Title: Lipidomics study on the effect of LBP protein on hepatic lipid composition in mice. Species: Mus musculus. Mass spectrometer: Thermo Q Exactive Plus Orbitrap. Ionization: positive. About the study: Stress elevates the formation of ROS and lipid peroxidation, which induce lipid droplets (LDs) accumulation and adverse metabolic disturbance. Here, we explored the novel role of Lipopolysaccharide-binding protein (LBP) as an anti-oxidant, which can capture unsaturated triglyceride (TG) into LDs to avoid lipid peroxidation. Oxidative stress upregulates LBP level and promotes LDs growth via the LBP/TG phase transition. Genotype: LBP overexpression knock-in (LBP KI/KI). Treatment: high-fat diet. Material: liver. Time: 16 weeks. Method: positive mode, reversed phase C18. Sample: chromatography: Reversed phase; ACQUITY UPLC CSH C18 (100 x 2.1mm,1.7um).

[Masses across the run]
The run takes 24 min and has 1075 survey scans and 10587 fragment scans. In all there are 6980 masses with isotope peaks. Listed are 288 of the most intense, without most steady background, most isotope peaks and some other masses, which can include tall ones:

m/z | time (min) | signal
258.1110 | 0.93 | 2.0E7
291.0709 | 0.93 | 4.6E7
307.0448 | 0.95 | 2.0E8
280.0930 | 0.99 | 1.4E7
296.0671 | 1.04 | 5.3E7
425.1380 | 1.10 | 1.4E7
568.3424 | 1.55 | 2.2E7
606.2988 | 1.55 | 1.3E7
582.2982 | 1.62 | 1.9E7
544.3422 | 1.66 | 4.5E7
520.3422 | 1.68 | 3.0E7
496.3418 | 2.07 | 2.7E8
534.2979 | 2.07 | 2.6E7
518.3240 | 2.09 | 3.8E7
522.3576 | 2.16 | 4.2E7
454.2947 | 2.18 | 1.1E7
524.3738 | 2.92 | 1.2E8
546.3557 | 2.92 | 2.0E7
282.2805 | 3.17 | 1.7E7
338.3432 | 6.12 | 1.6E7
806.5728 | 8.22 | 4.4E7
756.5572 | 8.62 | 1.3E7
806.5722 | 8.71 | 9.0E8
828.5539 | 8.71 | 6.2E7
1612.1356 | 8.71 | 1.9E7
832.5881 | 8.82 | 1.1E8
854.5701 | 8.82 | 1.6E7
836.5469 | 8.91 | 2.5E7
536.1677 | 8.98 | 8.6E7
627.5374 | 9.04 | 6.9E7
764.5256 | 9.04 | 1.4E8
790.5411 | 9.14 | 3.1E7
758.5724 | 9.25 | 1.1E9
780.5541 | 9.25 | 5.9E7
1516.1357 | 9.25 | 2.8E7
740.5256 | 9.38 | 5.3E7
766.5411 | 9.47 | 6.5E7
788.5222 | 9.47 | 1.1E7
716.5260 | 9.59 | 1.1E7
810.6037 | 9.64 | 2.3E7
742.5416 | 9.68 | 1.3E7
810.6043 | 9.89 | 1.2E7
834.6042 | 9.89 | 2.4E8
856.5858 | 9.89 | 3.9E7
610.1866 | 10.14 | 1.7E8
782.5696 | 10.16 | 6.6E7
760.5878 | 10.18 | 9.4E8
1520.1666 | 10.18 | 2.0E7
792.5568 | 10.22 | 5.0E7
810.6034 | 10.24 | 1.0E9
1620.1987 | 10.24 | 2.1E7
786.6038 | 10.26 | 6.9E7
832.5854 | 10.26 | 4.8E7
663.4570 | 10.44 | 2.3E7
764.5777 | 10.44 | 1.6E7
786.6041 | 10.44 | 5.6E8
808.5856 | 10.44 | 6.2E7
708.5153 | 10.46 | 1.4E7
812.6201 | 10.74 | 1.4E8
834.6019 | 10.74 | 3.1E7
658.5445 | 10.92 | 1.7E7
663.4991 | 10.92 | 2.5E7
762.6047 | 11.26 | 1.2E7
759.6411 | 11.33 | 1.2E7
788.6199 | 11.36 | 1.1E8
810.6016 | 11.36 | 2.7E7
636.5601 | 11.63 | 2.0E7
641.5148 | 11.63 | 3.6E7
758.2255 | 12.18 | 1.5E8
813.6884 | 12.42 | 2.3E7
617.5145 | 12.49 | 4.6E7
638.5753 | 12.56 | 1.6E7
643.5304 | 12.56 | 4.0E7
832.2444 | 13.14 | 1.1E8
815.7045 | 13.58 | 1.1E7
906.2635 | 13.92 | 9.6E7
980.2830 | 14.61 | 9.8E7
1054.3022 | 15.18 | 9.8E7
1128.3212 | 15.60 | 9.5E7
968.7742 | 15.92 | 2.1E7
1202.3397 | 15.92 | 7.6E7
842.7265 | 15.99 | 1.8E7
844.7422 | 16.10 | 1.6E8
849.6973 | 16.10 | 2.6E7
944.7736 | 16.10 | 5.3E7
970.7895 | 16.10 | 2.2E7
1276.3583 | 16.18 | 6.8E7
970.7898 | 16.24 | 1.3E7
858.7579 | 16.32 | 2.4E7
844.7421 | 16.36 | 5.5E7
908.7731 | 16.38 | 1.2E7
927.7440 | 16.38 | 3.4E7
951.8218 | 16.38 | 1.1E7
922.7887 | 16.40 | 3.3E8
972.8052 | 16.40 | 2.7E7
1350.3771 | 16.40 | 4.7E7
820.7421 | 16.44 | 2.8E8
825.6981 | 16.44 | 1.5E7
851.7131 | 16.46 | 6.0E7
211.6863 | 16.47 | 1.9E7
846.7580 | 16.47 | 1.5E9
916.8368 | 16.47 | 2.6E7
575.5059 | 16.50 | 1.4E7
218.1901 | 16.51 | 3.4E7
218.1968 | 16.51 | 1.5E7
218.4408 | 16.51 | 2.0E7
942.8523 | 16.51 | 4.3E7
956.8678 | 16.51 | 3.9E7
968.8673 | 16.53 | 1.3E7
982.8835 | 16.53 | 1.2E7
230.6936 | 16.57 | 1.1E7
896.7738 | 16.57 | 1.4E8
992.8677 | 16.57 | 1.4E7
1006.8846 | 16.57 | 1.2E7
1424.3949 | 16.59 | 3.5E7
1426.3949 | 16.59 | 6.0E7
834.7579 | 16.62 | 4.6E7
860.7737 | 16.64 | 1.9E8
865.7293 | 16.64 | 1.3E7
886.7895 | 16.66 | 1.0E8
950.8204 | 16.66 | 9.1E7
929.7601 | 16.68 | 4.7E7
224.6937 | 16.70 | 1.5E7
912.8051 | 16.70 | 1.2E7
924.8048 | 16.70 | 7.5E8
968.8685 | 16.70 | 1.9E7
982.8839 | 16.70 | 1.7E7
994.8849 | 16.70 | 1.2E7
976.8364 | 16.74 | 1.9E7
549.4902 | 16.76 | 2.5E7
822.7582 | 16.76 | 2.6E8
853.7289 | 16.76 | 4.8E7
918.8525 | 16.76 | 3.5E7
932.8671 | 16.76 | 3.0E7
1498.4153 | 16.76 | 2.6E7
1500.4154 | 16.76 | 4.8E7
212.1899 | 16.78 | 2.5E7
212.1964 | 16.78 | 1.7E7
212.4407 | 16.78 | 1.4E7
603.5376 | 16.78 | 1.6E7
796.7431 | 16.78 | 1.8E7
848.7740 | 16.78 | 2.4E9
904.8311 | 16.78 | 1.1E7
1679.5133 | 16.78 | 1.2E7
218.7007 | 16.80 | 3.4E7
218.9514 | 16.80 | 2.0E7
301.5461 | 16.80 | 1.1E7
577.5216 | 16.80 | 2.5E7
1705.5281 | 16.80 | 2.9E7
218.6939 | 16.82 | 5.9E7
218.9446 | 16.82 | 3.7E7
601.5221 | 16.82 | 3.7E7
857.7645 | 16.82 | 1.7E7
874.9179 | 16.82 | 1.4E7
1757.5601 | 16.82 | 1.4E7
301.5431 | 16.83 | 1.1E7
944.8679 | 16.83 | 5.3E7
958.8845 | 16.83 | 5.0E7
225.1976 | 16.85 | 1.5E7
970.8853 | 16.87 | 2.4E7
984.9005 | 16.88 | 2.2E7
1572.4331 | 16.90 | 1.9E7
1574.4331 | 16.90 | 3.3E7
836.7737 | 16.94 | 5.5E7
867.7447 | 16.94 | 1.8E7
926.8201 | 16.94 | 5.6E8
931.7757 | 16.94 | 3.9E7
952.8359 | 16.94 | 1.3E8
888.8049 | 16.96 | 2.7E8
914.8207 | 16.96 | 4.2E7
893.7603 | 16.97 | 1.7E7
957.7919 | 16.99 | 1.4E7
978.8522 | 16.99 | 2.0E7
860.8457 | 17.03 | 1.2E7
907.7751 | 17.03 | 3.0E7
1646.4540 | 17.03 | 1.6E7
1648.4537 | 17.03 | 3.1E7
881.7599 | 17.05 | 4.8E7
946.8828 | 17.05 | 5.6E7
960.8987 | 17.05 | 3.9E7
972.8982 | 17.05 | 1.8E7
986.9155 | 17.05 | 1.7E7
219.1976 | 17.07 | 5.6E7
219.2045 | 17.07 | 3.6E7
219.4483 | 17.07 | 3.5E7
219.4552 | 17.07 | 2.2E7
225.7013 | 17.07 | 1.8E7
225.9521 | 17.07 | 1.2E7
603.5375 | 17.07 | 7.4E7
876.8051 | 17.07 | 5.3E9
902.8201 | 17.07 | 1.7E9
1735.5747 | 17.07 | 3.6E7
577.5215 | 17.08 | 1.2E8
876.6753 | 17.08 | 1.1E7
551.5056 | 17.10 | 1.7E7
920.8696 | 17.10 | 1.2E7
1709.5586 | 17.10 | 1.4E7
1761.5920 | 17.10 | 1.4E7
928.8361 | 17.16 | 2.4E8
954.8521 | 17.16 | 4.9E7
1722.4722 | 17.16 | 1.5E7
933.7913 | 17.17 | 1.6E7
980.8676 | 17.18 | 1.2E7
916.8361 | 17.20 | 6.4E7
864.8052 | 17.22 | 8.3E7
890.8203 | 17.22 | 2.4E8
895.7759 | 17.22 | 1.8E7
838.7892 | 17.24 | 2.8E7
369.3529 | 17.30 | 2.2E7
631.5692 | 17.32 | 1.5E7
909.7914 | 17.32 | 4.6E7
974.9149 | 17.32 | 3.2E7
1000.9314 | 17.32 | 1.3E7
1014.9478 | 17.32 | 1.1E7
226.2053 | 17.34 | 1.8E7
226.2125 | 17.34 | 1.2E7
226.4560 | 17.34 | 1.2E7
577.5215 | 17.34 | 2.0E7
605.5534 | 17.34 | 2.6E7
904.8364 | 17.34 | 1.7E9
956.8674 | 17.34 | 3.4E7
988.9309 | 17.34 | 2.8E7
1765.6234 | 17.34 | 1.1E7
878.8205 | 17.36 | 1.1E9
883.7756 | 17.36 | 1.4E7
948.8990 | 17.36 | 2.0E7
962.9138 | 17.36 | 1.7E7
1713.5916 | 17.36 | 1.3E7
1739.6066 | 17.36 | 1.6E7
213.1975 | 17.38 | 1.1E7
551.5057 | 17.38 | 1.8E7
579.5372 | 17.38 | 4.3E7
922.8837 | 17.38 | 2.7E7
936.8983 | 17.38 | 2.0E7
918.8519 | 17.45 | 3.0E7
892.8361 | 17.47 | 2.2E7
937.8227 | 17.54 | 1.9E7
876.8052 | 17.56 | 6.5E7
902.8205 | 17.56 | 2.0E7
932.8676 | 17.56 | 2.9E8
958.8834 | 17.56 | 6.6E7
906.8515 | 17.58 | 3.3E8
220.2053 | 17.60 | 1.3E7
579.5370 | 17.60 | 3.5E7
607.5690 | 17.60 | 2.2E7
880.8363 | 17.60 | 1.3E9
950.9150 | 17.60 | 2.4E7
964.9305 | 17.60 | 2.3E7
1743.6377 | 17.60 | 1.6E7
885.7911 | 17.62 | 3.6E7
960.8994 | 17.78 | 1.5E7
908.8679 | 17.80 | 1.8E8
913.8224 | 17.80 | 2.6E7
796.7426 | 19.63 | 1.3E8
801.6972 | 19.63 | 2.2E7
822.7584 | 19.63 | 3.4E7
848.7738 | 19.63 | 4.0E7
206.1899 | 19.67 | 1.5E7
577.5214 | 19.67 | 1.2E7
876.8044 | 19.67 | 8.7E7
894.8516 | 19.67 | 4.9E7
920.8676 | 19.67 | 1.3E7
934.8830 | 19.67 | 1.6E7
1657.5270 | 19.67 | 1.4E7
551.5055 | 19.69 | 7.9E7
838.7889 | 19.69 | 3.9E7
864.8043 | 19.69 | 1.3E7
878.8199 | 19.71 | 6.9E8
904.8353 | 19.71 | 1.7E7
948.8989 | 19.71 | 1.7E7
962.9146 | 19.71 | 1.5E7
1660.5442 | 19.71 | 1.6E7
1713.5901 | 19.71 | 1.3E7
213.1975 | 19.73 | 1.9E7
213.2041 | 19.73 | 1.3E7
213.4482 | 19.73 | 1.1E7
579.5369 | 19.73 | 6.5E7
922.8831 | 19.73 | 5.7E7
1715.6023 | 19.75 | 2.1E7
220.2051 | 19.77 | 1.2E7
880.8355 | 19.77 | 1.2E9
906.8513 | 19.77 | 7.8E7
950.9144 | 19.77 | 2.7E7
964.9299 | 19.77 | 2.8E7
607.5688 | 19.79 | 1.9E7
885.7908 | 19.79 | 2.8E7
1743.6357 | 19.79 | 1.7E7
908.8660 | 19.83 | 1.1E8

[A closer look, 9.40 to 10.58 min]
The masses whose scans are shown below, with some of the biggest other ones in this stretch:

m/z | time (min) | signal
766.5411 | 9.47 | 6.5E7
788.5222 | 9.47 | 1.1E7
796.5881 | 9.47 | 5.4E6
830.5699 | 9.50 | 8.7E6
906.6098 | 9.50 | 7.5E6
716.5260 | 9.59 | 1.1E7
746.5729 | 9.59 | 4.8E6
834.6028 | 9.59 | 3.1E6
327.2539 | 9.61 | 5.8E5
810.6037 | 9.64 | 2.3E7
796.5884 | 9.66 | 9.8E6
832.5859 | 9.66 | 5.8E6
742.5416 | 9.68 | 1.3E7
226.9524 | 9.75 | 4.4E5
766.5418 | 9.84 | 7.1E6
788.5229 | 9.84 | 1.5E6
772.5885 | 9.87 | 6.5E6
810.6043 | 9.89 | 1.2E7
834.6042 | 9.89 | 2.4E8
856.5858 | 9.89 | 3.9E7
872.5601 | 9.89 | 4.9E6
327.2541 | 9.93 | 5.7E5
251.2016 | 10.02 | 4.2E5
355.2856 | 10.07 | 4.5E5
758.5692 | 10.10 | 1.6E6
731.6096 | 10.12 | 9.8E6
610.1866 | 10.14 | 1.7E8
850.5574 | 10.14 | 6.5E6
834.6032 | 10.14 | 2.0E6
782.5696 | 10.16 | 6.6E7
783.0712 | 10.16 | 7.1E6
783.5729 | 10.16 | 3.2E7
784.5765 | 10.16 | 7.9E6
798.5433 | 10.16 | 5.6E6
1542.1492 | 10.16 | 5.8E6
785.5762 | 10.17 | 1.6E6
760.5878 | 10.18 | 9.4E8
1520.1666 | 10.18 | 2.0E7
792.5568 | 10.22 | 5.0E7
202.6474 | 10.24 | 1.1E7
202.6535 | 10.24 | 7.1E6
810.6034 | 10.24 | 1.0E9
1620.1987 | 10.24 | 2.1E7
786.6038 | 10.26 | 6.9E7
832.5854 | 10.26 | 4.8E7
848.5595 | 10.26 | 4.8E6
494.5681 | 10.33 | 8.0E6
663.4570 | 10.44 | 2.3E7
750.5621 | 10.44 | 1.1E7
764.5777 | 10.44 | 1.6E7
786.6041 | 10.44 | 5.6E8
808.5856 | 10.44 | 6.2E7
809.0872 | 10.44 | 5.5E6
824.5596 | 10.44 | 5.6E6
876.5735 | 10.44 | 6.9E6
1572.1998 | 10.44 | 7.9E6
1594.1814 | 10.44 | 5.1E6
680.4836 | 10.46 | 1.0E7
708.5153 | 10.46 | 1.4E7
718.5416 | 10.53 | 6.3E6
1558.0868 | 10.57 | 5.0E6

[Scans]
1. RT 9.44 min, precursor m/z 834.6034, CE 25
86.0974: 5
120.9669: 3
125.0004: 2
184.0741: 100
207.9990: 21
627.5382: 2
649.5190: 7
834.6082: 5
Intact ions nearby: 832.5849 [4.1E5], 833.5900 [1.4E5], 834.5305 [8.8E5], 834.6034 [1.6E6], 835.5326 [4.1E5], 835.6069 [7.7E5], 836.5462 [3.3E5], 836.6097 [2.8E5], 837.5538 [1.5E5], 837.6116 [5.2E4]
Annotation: phosphatidylcholine; PC 40:6; C48H84NO8P; [M+H]+.
Peaks: 834.6082 = precursor; 184.0741 = C5H15NO4P+; 86.0974 = C5H12N+

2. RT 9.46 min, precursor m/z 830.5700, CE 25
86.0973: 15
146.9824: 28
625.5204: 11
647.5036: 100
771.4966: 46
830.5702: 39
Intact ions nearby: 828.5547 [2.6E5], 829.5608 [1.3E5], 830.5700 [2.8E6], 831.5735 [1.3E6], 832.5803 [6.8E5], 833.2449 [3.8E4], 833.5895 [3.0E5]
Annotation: C46H82NNaO8P+; most likely C46H82NO8P as [M+Na]+. No structure assigned. Confidence 0.77. Class: Glycerophospholipids.
Peaks: 830.5702 = precursor; 771.4966 = C43H73NaO8P+ (C3H9N lost); 146.9824 = C2H5NaO4P+; 86.0973 = C5H12N+

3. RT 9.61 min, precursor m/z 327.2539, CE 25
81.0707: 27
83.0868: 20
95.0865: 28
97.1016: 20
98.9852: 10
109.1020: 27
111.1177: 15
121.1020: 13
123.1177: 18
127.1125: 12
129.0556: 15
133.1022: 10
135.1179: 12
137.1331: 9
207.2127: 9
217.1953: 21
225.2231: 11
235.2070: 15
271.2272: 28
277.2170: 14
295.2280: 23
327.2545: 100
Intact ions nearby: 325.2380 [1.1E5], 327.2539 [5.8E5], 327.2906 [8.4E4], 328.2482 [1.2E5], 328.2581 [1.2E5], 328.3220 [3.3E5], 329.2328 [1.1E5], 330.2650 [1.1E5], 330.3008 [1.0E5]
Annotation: Composition C19H35O4+; not identified further. A better scan would help confirm this. Confidence 0.95.
Peaks: 327.2545 = precursor; 295.2280 = C18H31O3+ (CH4O lost); 235.2070 = C16H27O+ (C3H8O3 lost); 225.2231 = C15H29O+; 207.2127 = C15H27+; 137.1331 = C10H17+; 135.1179 = C10H15+; 133.1022 = C10H13+; 129.0556 = C6H9O3+; 127.1125 = C8H15O+; 123.1177 = C9H15+; 121.1020 = C9H13+; 111.1177 = C8H15+; 109.1020 = C8H13+; 97.1016 = C7H13+; 95.0865 = C7H11+; 83.0868 = C6H11+; 81.0707 = C6H9+

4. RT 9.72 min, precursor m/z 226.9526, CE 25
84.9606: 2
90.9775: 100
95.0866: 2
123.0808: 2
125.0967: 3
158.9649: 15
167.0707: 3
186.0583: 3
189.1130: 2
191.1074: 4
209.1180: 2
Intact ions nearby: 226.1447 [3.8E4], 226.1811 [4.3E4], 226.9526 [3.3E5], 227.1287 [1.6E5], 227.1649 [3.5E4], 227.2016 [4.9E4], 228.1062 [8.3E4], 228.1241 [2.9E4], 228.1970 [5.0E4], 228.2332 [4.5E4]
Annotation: Reads as salt cluster ion. Confidence 0.97.

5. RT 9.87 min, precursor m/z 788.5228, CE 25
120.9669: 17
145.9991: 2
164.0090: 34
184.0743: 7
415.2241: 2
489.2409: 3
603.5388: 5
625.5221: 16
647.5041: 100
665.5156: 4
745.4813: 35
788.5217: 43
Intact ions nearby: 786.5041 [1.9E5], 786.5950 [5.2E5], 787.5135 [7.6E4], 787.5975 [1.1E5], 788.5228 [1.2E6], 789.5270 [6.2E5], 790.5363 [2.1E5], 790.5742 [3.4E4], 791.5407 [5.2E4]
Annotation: Tentative composition C43H76NNaO8P+.

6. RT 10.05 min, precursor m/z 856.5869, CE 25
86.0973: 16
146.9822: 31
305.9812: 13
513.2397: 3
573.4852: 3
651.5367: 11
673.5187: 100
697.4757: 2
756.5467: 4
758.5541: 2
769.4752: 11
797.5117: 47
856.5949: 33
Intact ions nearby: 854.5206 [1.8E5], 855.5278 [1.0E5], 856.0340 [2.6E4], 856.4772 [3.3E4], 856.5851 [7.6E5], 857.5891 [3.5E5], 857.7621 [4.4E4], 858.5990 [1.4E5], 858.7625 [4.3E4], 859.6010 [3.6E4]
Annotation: Lipid PC 40:6 (C48H84NO8P, [M+Na]+); chains and positions are not fixed. Confidence 0.94.
Peaks: 856.5949 = precursor; 146.9822 = C2H5NaO4P+; 86.0973 = C5H12N+

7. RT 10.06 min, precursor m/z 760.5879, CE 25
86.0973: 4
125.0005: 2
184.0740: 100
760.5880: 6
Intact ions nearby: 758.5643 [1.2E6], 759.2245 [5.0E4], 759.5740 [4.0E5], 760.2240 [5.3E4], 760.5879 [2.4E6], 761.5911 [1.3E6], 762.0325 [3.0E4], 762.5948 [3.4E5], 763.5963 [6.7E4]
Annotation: C42H83NO8P+; most likely C42H82NO8P as [M+H]+. No structure assigned. Confidence 0.94. Class: Glycerophospholipids.
Peaks: 760.5880 = precursor; 184.0740 = C5H15NO4P+

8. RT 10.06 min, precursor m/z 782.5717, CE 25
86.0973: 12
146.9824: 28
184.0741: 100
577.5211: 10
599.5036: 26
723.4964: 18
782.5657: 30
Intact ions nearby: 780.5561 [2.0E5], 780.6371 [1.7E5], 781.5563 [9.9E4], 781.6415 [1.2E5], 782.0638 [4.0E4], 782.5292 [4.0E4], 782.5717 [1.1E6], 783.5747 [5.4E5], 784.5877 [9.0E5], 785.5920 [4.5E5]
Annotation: Elutes with scan 7, and together they fit one molecule, C42H82NO8P, as [M+H]+ there and [M+Na]+ here. So this ion is probably C42H82NNaO8P+.
Peaks: 782.5657 = precursor; 723.4964 = C39H73NaO8P+ (C3H9N lost); 599.5036 = C37H68NaO4+; 577.5211 = C35H70NaO4+; 146.9824 = C2H5NaO4P+; 86.0973 = C5H12N+

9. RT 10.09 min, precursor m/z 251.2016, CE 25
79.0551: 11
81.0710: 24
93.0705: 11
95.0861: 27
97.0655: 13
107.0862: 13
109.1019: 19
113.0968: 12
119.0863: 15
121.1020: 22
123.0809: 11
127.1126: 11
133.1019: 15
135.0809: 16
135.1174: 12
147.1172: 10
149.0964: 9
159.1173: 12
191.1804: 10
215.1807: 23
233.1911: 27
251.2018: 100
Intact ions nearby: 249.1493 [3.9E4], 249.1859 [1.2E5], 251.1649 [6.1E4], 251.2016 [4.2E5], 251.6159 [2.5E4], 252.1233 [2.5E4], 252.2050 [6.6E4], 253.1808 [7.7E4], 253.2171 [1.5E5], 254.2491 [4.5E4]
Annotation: Composition C16H27O2+; not identified further. Confidence 1.00.
Peaks: 251.2018 = precursor; 233.1911 = C16H25O+ (H2O lost); 215.1807 = C16H23+ (2 H2O lost); 191.1804 = C14H23+ (C2H4O2 lost); 149.0964 = C10H13O+; 147.1172 = C11H15+; 135.1174 = C10H15+; 135.0809 = C9H11O+; 133.1019 = C10H13+; 127.1126 = C8H15O+; 123.0809 = C8H11O+; 121.1020 = C9H13+; 119.0863 = C9H11+; 113.0968 = C7H13O+; 109.1019 = C8H13+; 107.0862 = C8H11+; 97.0655 = C6H9O+; 95.0861 = C7H11+; 93.0705 = C7H9+; 81.0710 = C6H9+; 79.0551 = C6H7+

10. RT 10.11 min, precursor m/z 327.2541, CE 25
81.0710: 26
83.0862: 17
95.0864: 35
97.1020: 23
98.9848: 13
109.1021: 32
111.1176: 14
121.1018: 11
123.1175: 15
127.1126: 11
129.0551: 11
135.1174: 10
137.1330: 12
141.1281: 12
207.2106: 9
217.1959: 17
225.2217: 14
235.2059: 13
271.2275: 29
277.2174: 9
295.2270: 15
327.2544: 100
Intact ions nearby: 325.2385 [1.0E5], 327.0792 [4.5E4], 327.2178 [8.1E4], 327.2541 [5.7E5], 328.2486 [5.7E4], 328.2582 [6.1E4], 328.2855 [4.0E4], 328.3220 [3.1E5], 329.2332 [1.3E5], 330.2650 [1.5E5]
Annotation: Composition C19H35O4+; not identified further. Confidence 0.97.
Peaks: 327.2544 = precursor; 277.2174 = C18H29O2+; 217.1959 = C16H25+; 141.1281 = C9H17O+; 137.1330 = C10H17+; 135.1174 = C10H15+; 129.0551 = C6H9O3+; 127.1126 = C8H15O+; 123.1175 = C9H15+; 121.1018 = C9H13+; 111.1176 = C8H15+; 109.1021 = C8H13+; 97.1020 = C7H13+; 95.0864 = C7H11+; 83.0862 = C6H11+; 81.0710 = C6H9+

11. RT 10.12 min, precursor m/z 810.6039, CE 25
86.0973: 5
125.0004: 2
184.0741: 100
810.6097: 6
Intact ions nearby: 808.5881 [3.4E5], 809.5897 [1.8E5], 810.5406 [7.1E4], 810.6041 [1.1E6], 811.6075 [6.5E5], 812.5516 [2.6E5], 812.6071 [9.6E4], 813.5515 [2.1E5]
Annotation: C46H85NO8P+; most likely C46H84NO8P as [M+H]+. No structure assigned. Confidence 1.00. Class: Glycerophospholipids.
Peaks: 810.6097 = precursor; 184.0741 = C5H15NO4P+; 86.0973 = C5H12N+

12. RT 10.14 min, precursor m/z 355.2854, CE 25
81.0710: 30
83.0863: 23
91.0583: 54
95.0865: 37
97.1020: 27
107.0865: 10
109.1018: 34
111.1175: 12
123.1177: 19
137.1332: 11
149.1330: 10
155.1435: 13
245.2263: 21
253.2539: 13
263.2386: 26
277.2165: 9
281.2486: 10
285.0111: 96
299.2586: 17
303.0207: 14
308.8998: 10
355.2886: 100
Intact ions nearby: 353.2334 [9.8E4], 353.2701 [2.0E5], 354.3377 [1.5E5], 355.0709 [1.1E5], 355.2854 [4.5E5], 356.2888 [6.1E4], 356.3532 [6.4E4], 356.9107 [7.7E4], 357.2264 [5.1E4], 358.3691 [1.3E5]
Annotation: Tentative composition C21H39O4+. Confidence 0.87.
Peaks: 355.2886 = precursor; 263.2386 = C18H31O+ (C3H8O3 lost); 253.2539 = C17H33O+; 155.1435 = C10H19O+; 149.1330 = C11H17+; 137.1332 = C10H17+; 123.1177 = C9H15+; 111.1175 = C8H15+; 109.1018 = C8H13+; 107.0865 = C8H11+; 97.1020 = C7H13+; 95.0865 = C7H11+; 83.0863 = C6H11+; 81.0710 = C6H9+

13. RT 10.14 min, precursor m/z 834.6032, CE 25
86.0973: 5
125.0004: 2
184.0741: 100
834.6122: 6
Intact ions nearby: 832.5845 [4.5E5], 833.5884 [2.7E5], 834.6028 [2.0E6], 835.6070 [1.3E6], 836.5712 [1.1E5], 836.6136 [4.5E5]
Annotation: [M+H]+ of PC 40:6, C48H84NO8P (rule-based lipid annotation). Sum composition; the individual chains are not resolved.
Peaks: 834.6122 = precursor; 184.0741 = C5H15NO4P+; 86.0973 = C5H12N+

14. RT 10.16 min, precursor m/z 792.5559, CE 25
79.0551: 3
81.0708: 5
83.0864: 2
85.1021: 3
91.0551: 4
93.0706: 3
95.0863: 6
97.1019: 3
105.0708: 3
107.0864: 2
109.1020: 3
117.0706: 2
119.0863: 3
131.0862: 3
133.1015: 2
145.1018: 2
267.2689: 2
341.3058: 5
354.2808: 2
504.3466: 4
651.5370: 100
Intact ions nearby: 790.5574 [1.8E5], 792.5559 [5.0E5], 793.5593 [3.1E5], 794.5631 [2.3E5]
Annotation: Lipid: PE 40:6 (C45H78NO8P, [M+H]+).
Peaks: 95.0863 = C7H11+; 91.0551 = C7H7+; 81.0708 = C6H9+

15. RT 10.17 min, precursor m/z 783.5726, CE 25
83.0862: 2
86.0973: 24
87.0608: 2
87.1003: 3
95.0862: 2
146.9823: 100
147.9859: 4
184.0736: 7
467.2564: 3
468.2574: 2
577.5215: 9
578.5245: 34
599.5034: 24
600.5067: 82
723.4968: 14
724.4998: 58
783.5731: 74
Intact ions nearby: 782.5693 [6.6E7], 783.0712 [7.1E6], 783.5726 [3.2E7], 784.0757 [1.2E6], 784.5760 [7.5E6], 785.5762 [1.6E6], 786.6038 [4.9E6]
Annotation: Probably PC 34:1, C42H82NO8P, as [M+Na]+. What was isolated is the M+1 isotope of that ion. Confidence 0.74.

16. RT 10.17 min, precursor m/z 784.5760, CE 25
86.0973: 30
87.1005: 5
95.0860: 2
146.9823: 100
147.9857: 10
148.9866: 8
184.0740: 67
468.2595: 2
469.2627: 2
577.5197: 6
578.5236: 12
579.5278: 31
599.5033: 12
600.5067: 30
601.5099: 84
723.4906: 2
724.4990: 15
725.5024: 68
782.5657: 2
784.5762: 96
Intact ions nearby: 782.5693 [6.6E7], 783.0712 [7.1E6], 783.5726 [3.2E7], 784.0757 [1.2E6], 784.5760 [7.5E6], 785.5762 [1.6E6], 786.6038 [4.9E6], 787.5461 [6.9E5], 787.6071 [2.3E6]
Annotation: A weak lead: PC 34:1, C42H82NO8P, [M+Na]+. What was isolated is the M+2 isotope of that ion. Confidence 0.61.

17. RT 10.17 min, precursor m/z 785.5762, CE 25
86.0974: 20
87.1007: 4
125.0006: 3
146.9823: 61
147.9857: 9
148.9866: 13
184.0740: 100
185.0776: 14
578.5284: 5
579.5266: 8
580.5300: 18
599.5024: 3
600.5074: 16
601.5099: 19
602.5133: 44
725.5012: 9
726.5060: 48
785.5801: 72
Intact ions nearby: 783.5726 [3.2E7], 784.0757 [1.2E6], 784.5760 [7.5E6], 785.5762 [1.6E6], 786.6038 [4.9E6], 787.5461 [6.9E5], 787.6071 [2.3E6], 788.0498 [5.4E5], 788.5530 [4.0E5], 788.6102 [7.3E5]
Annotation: Mass differences fit C3H9N to 726.5060. Small ions: 86.0974 C5H12N+.

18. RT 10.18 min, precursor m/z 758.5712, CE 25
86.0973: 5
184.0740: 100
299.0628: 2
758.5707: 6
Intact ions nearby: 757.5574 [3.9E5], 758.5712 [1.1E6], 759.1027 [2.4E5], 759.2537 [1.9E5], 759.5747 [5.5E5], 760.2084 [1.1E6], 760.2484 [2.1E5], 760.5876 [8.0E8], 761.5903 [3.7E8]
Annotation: Lipid PC 34:2 (C42H80NO8P, [M+H]+); chains and positions are not fixed. Confidence 0.99.
Peaks: 758.5707 = precursor; 184.0740 = C5H15NO4P+; 86.0973 = C5H12N+

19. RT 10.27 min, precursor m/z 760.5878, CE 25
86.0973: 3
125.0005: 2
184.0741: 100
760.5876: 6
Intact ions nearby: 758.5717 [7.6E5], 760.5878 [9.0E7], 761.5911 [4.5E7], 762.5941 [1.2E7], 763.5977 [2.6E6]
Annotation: C42H83NO8P+; most likely C42H82NO8P as [M+H]+. No structure assigned. Confidence 0.94.
Peaks: 760.5876 = precursor; 184.0741 = C5H15NO4P+

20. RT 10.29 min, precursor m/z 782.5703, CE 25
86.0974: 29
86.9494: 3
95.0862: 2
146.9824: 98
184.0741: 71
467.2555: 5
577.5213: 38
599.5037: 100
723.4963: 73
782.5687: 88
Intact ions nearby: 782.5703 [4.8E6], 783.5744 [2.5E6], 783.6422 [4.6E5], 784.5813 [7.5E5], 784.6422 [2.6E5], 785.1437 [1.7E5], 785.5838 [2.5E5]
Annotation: This mass peaks at the same time as that of scan 7, and together they fit one molecule, C42H82NO8P, as [M+H]+ there and [M+Na]+ here. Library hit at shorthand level: PC 34:1 | C42H82NO8P | [M+Na]+. Class: phosphatidylcholine.
Peaks: 782.5687 = precursor; 599.5037 = C37H68NaO4+; 577.5213 = C35H70NaO4+; 146.9824 = C2H5NaO4P+; 86.0974 = C5H12N+

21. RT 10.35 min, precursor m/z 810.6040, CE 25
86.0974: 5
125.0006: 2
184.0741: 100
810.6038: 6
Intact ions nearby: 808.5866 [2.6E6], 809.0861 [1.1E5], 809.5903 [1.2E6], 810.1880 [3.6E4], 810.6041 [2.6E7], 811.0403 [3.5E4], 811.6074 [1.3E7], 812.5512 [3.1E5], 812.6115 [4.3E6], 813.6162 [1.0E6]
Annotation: C46H85NO8P+; most likely C46H84NO8P as [M+H]+. No structure assigned. Confidence 1.00.
Peaks: 810.6038 = precursor; 184.0741 = C5H15NO4P+; 86.0974 = C5H12N+

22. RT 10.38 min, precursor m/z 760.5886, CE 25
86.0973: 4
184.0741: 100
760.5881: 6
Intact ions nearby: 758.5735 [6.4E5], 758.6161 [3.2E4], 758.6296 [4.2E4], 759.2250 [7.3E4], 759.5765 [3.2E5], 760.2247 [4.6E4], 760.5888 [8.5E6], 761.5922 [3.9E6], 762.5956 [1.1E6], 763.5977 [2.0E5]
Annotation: Appears at about the same time as scan 20, and the two masses fit one molecule, C42H82NO8P, as [M+Na]+ there and [M+H]+ here. The ion is then C42H83NO8P+.
Peaks: 760.5881 = precursor; 184.0741 = C5H15NO4P+

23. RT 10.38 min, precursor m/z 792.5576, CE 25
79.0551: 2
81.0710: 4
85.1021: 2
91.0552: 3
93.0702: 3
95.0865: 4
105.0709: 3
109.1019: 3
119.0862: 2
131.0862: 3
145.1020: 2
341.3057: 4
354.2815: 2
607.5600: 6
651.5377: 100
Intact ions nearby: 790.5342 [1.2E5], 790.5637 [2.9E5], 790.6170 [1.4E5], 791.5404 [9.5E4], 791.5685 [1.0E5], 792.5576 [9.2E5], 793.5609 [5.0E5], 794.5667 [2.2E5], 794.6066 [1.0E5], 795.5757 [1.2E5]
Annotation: Level 3: PE 40:6 | C45H78NO8P | [M+H]+.
Peaks: 95.0865 = C7H11+; 81.0710 = C6H9+

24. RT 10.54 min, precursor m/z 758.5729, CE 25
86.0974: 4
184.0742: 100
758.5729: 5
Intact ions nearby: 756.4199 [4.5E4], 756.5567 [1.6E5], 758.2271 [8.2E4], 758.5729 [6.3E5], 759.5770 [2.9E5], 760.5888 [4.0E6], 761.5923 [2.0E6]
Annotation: Lipid PC 34:2 (C42H80NO8P, [M+H]+); chains and positions are not fixed. Confidence 0.99.
Peaks: 758.5729 = precursor; 184.0742 = C5H15NO4P+; 86.0974 = C5H12N+

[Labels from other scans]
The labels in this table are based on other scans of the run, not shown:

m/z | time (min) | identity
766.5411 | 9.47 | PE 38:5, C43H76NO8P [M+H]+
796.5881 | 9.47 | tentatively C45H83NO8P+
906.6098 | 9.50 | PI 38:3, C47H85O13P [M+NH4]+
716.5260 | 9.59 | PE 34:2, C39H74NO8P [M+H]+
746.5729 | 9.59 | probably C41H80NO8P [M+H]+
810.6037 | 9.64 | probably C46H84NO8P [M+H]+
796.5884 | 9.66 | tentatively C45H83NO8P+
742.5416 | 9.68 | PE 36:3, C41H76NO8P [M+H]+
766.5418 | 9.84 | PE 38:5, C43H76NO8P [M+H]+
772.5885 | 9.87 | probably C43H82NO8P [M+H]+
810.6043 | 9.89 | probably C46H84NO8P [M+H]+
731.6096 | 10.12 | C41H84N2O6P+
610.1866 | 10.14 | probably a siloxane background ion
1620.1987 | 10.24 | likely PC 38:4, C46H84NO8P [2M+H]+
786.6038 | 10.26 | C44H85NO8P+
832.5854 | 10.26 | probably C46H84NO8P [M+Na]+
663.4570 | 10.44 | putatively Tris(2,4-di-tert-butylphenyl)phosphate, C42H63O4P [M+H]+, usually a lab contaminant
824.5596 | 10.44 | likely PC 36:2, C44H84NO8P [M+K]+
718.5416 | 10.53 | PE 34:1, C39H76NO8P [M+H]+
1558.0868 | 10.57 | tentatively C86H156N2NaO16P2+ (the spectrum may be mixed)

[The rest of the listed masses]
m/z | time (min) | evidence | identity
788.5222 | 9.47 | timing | probably [M+Na]+ of the molecule that gives 766.5411 (PE 38:5)
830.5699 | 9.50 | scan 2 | probably C46H82NO8P [M+Na]+
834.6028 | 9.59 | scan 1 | PC 40:6, C48H84NO8P [M+H]+
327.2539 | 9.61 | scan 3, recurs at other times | probably C19H35O4+ (perhaps background, or a peak's tail)
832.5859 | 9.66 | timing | probably [M+Na]+ of the molecule that gives 810.6037 (C46H84NO8P)
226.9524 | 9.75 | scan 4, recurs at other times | probably a salt cluster ion (perhaps background, or a peak's tail)
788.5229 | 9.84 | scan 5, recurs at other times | tentatively C43H76NNaO8P+ (perhaps background, or a peak's tail)
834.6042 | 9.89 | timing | probably [M+H]+ of the molecule that gives 856.5858 (PC 40:6)
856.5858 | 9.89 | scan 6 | PC 40:6, C48H84NO8P [M+Na]+
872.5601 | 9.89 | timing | probably [M+K]+ of the molecule that gives 856.5858 (PC 40:6)
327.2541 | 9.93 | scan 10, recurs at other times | C19H35O4+ (perhaps background, or a peak's tail)
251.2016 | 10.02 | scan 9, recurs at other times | C16H27O2+ (perhaps background, or a peak's tail)
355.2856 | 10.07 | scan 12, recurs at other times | tentatively C21H39O4+ (perhaps background, or a peak's tail)
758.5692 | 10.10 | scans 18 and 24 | PC 34:2, C42H80NO8P [M+H]+
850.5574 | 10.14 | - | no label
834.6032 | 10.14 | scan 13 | PC 40:6, C48H84NO8P [M+H]+
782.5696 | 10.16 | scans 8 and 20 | putatively PC 34:1, C42H82NO8P [M+Na]+
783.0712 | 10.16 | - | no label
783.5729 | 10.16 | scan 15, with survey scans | probably an isotope peak of 782.5696
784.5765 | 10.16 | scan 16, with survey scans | probably an isotope peak of 782.5696
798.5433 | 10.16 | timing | probably [M+K]+ of the molecule that gives 782.5696 (putatively PC 34:1)
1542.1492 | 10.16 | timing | probably [2M+Na]+ of the molecule that gives 782.5696 (putatively PC 34:1)
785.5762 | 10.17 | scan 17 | no label
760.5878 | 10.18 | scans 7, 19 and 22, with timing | probably [M+H]+ of the molecule that gives 782.5696 (putatively PC 34:1)
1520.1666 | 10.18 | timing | probably [2M+H]+ of the molecule that gives 782.5696 (putatively PC 34:1)
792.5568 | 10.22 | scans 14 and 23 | PE 40:6, C45H78NO8P [M+H]+
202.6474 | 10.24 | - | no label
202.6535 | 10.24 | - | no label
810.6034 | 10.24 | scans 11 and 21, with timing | probably [M+H]+ of the molecule that gives 1620.1987 (likely PC 38:4)
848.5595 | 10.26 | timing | probably [M+K]+ of the molecule that gives 832.5854 (C46H84NO8P)
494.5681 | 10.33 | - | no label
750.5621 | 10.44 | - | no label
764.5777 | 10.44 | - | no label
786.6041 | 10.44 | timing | probably [M+H]+ of the molecule that gives 824.5596 (likely PC 36:2)
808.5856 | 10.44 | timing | probably [M+Na]+ of the molecule that gives 824.5596 (likely PC 36:2)
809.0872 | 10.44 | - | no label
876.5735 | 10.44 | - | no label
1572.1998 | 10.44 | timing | probably [2M+H]+ of the molecule that gives 824.5596 (likely PC 36:2)
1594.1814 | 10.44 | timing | probably [2M+Na]+ of the molecule that gives 824.5596 (likely PC 36:2)
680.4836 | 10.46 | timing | probably [M+NH4]+ of the molecule that gives 663.4570 (putatively Tris(2,4-di-tert-butylphenyl)phosphate), usually a lab contaminant
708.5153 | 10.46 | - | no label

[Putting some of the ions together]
- At 9.47 min, 2 masses probably come from one molecule, PE 38:5 (C43H76NO8P): 766.5411 [M+H]+ and 788.5222 [M+Na]+.
- At 9.64 min, 2 masses probably come from one molecule, C46H84NO8P: 810.6037 [M+H]+ and 832.5859 [M+Na]+.
- At 9.89 min, 3 masses probably come from one molecule, PC 40:6 (C48H84NO8P): 856.5858 [M+Na]+, 834.6042 [M+H]+ and 872.5601 [M+K]+.
- At 10.16 min, 5 masses probably come from one molecule, putatively PC 34:1 (C42H82NO8P): 782.5696 [M+Na]+, 760.5878 [M+H]+, 798.5433 [M+K]+, 1520.1666 [2M+H]+ and 1542.1492 [2M+Na]+.
- At 10.24 min, 2 masses probably come from one molecule, likely PC 38:4 (C46H84NO8P): 1620.1987 [2M+H]+ and 810.6034 [M+H]+.
- At 10.26 min, 2 masses probably come from one molecule, C46H84NO8P: 832.5854 [M+Na]+ and 848.5595 [M+K]+.
- At 10.44 min, 2 masses probably come from one molecule, putatively Tris(2,4-di-tert-butylphenyl)phosphate (C42H63O4P), usually a lab contaminant: 663.4570 [M+H]+ and 680.4836 [M+NH4]+.
- At 10.44 min, 5 masses probably come from one molecule, likely PC 36:2 (C44H84NO8P): 824.5596 [M+K]+, 786.6041 [M+H]+, 808.5856 [M+Na]+, 1572.1998 [2M+H]+ and 1594.1814 [2M+Na]+.